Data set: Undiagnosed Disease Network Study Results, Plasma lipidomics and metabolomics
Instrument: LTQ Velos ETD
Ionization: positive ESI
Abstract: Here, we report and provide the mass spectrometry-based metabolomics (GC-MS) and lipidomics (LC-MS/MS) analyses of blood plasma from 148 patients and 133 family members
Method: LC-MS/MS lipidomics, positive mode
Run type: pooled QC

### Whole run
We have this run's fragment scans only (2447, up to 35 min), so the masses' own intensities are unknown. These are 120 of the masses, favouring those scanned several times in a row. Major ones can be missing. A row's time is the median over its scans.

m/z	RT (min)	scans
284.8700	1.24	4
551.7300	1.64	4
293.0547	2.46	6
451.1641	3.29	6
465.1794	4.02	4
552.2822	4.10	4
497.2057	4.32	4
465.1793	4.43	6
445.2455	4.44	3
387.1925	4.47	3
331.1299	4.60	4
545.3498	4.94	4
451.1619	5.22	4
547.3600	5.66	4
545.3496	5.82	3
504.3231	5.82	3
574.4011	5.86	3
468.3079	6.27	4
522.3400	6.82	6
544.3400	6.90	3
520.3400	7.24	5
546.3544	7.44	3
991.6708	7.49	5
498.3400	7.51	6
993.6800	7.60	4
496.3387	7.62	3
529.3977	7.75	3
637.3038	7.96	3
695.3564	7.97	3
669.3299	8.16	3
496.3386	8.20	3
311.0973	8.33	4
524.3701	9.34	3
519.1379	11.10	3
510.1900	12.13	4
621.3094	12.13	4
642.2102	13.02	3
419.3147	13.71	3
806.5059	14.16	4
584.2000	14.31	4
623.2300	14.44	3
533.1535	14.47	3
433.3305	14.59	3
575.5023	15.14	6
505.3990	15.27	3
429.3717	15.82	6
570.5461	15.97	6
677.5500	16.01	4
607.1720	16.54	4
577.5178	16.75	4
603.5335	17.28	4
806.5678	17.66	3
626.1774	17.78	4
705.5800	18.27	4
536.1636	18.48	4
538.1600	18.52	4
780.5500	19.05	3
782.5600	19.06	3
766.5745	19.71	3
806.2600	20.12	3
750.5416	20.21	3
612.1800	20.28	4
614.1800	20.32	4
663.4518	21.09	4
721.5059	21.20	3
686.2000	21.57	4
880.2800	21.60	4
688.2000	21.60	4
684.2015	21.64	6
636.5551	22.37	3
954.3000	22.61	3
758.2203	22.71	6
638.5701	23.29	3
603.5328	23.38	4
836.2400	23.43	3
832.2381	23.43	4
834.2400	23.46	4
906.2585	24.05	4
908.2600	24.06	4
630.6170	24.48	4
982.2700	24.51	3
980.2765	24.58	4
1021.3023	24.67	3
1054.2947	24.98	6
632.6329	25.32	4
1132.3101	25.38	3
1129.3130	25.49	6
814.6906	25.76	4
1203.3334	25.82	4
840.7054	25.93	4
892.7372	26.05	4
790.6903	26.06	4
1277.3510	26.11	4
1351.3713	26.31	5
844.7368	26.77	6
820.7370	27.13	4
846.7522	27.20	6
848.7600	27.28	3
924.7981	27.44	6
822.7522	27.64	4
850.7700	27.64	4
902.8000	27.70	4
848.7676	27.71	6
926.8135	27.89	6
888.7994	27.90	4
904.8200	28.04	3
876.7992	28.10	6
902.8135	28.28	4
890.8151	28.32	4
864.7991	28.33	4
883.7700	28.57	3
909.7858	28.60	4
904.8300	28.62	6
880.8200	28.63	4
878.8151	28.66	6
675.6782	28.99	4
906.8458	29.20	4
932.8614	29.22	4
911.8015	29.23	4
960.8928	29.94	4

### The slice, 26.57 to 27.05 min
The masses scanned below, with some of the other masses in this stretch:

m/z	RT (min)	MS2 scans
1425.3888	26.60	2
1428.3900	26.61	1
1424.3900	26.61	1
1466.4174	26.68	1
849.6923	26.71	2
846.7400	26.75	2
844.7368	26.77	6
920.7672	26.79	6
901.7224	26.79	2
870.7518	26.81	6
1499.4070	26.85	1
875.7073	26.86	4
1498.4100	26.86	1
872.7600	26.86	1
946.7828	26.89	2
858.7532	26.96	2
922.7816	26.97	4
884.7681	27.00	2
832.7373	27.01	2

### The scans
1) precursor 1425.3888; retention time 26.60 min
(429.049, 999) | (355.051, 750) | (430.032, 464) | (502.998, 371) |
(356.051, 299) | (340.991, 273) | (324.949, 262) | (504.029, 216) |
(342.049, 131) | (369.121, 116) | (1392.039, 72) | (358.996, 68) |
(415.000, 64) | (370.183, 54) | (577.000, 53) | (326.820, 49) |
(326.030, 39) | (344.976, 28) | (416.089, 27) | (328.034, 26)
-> Reads as siloxane background ion. This scan alone may not settle the call. Confidence 0.93.

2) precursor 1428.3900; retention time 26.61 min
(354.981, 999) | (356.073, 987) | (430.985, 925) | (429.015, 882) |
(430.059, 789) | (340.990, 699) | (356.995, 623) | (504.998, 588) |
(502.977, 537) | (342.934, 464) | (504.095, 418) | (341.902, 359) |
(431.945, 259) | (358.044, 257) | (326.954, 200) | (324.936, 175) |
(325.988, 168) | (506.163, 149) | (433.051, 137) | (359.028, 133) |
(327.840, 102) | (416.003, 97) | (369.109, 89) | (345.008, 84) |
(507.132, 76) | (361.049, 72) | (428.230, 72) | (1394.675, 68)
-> Reads as siloxane background ion. This scan alone may not settle the call. Confidence 0.93.

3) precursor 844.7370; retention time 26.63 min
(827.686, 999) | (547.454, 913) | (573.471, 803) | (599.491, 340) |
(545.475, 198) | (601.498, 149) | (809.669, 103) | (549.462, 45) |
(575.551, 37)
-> Tentative composition C53H98NO6+. Some main peaks are unassigned, so the spectrum may be mixed.

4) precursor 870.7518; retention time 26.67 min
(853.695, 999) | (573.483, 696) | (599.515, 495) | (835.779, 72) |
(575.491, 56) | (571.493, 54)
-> The ion is C55H100NO6+.

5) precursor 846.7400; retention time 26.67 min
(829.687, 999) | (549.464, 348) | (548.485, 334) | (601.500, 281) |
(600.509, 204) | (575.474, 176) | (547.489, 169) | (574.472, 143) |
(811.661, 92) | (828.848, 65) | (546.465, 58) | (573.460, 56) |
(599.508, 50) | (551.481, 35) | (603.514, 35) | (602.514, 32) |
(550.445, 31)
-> Tentative composition C53H98NO6+. What was isolated is the M+2 isotope of that ion.

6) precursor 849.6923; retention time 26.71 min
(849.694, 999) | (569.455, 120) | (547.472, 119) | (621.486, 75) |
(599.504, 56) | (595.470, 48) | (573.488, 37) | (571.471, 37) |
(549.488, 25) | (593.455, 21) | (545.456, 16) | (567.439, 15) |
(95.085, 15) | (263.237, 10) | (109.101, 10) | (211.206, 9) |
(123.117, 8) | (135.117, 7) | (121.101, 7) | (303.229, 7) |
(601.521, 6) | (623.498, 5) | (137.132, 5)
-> Tentative composition C53H94NaO6+.
Peaks: 95.085: C7H11+; 109.101: C8H13+; 121.101: C9H13+; 123.117: C9H15+; 135.117: C10H15+; 137.132: C10H17+; 211.206: C14H27O+; 263.237: C18H31O+; 303.229: C18H32NaO2+; 545.456: C35H61O4+; 547.472: C35H63O4+; 549.488: C35H65O4+; 573.488: C37H65O4+; 593.455: C37H62NaO4+; 599.504: C39H67O4+; 601.521: C39H69O4+; 621.486: C39H66NaO4+; 623.498: C39H68NaO4+; 849.694: C53H94NaO6+ (precursor)

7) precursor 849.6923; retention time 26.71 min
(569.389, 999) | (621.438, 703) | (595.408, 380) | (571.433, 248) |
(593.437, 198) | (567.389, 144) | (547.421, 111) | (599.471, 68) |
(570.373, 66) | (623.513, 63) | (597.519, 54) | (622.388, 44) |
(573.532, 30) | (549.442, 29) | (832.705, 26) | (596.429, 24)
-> The ion is C53H94NaO6+. This scan alone may not settle the call.

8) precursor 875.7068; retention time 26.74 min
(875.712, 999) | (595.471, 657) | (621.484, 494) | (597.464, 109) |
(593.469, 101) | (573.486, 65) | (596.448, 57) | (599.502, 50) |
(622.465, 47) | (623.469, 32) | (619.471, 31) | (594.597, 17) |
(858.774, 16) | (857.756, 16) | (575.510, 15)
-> Tentative composition C55H96NaO6+.
Peaks: 619.471: C39H64NaO4+; 621.484: C39H66NaO4+; 623.469: C40H63O5+; 875.712: C55H96NaO6+ (precursor)

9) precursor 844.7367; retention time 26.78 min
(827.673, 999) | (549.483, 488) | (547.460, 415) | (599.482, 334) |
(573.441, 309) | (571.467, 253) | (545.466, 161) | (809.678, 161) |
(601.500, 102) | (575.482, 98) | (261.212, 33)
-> The ion is C53H98NO6+.

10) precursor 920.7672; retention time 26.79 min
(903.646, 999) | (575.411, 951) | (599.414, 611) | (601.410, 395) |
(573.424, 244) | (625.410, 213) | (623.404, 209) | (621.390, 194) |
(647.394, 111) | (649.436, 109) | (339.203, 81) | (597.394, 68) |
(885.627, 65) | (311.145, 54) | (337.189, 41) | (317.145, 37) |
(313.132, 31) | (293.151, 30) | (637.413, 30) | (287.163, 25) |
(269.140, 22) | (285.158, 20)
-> Tentative composition C59H102NO6+. Some main peaks are unassigned, so the spectrum may be mixed.

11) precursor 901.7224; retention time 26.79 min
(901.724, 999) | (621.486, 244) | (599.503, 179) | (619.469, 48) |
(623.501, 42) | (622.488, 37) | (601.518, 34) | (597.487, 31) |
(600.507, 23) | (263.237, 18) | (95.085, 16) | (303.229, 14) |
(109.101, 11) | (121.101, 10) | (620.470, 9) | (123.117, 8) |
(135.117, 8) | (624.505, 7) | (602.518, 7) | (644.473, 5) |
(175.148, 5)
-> Tentative composition C57H98NaO6+.
Peaks: 95.085: C7H11+; 109.101: C8H13+; 121.101: C9H13+; 263.237: C18H31O+; 303.229: C18H32NaO2+; 597.487: C39H65O4+; 599.503: C39H67O4+; 901.724: C57H98NaO6+ (precursor)

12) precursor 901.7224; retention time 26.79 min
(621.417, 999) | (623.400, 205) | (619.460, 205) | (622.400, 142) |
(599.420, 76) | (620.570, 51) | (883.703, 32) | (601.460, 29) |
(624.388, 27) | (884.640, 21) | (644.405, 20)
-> The ion is C57H98NaO6+. This scan alone may not settle the call.

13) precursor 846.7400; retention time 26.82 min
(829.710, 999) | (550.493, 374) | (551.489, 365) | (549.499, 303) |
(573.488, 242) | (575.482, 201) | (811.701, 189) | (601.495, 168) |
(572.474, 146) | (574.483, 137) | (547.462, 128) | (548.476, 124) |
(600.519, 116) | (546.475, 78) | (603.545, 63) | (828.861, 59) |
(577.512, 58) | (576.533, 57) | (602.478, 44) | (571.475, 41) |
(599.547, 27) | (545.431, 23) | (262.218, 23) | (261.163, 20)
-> Tentative composition C53H98NO6+. What was isolated is the M+2 isotope of that ion.

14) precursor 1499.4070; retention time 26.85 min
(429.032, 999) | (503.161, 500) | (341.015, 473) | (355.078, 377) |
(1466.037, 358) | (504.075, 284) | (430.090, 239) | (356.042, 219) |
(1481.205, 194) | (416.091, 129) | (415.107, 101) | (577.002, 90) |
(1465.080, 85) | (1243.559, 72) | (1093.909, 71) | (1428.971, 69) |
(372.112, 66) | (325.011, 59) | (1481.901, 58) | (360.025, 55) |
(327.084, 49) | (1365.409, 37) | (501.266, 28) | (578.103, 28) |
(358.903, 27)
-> Reads as siloxane background ion. This scan alone may not settle the call. Confidence 0.93.

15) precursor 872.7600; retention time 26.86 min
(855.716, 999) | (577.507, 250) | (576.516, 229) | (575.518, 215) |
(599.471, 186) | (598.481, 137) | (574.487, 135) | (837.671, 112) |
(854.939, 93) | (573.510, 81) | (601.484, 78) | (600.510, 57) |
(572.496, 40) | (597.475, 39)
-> The ion is C55H100NO6+. What was isolated is the M+2 isotope of that ion.

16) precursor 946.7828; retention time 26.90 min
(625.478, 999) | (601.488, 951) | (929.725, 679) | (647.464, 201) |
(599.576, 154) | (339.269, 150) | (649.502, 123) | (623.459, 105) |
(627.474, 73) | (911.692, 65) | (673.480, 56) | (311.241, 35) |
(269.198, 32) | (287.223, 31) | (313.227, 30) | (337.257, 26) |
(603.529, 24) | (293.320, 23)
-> The ion is C61H104NO6+. This scan alone may not settle the call.

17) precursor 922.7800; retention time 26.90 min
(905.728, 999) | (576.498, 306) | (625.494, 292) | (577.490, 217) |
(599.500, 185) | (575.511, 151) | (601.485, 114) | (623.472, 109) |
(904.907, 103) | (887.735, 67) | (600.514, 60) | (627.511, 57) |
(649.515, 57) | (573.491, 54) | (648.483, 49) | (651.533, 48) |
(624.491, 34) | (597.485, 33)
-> Tentative composition C59H104NO6+. This scan alone may not settle the call. Some main peaks are unassigned, so the spectrum may be mixed.

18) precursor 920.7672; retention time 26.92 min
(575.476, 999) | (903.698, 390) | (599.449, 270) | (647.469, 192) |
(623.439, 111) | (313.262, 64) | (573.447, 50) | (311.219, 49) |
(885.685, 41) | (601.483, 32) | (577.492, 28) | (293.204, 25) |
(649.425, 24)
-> Tentative composition C59H102NO6+. Some main peaks are unassigned, so the spectrum may be mixed.

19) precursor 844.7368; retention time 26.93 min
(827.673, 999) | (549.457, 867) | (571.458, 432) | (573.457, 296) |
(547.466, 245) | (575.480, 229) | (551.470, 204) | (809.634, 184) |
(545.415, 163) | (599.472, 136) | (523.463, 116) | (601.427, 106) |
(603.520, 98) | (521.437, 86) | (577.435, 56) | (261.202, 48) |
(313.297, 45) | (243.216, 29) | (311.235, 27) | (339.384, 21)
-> The ion is C53H98NO6+. This scan alone may not settle the call. Some main peaks are unassigned, so the spectrum may be mixed.

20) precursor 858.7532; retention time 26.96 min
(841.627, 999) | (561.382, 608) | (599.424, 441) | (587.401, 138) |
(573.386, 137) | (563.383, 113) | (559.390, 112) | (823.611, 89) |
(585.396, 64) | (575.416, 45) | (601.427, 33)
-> Tentative composition C54H100NO6+. Some main peaks are unassigned, so the spectrum may be mixed.

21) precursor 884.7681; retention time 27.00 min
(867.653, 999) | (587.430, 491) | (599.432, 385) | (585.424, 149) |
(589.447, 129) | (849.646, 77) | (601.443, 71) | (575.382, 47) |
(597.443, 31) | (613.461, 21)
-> The ion is C56H102NO6+. This scan alone may not settle the call. Some main peaks are unassigned, so the spectrum may be mixed.

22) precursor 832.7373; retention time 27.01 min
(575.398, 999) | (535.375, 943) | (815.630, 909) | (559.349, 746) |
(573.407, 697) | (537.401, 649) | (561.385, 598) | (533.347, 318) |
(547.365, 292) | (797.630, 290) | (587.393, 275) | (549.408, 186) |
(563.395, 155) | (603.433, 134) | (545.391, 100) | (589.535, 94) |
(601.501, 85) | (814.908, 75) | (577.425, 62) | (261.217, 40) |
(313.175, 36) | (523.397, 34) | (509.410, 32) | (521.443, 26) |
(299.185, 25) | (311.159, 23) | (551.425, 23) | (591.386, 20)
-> Tentative composition C52H98NO6+. Some main peaks are unassigned, so the spectrum may be mixed.

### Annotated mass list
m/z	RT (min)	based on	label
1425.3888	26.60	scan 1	probably a siloxane background ion
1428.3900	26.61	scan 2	probably a siloxane background ion
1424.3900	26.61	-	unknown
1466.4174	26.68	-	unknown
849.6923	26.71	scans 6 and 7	tentatively C53H94NaO6+
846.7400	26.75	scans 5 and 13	perhaps an isotope peak of C53H98NO6+
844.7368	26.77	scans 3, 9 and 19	tentatively C53H98NO6+ (the spectrum may be mixed)
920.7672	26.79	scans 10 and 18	tentatively C59H102NO6+ (the spectrum may be mixed)
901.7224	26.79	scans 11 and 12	tentatively C57H98NaO6+
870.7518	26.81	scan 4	probably C55H100NO6+
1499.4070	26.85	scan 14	probably a siloxane background ion
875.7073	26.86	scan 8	tentatively C55H96NaO6+
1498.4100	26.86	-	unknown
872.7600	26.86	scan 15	perhaps an isotope peak of C55H100NO6+
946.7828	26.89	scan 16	probably C61H104NO6+
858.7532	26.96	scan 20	tentatively C54H100NO6+ (the spectrum may be mixed)
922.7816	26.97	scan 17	tentatively C59H104NO6+ (the spectrum may be mixed)
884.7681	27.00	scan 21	probably C56H102NO6+ (the spectrum may be mixed)
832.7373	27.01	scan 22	tentatively C52H98NO6+ (the spectrum may be mixed)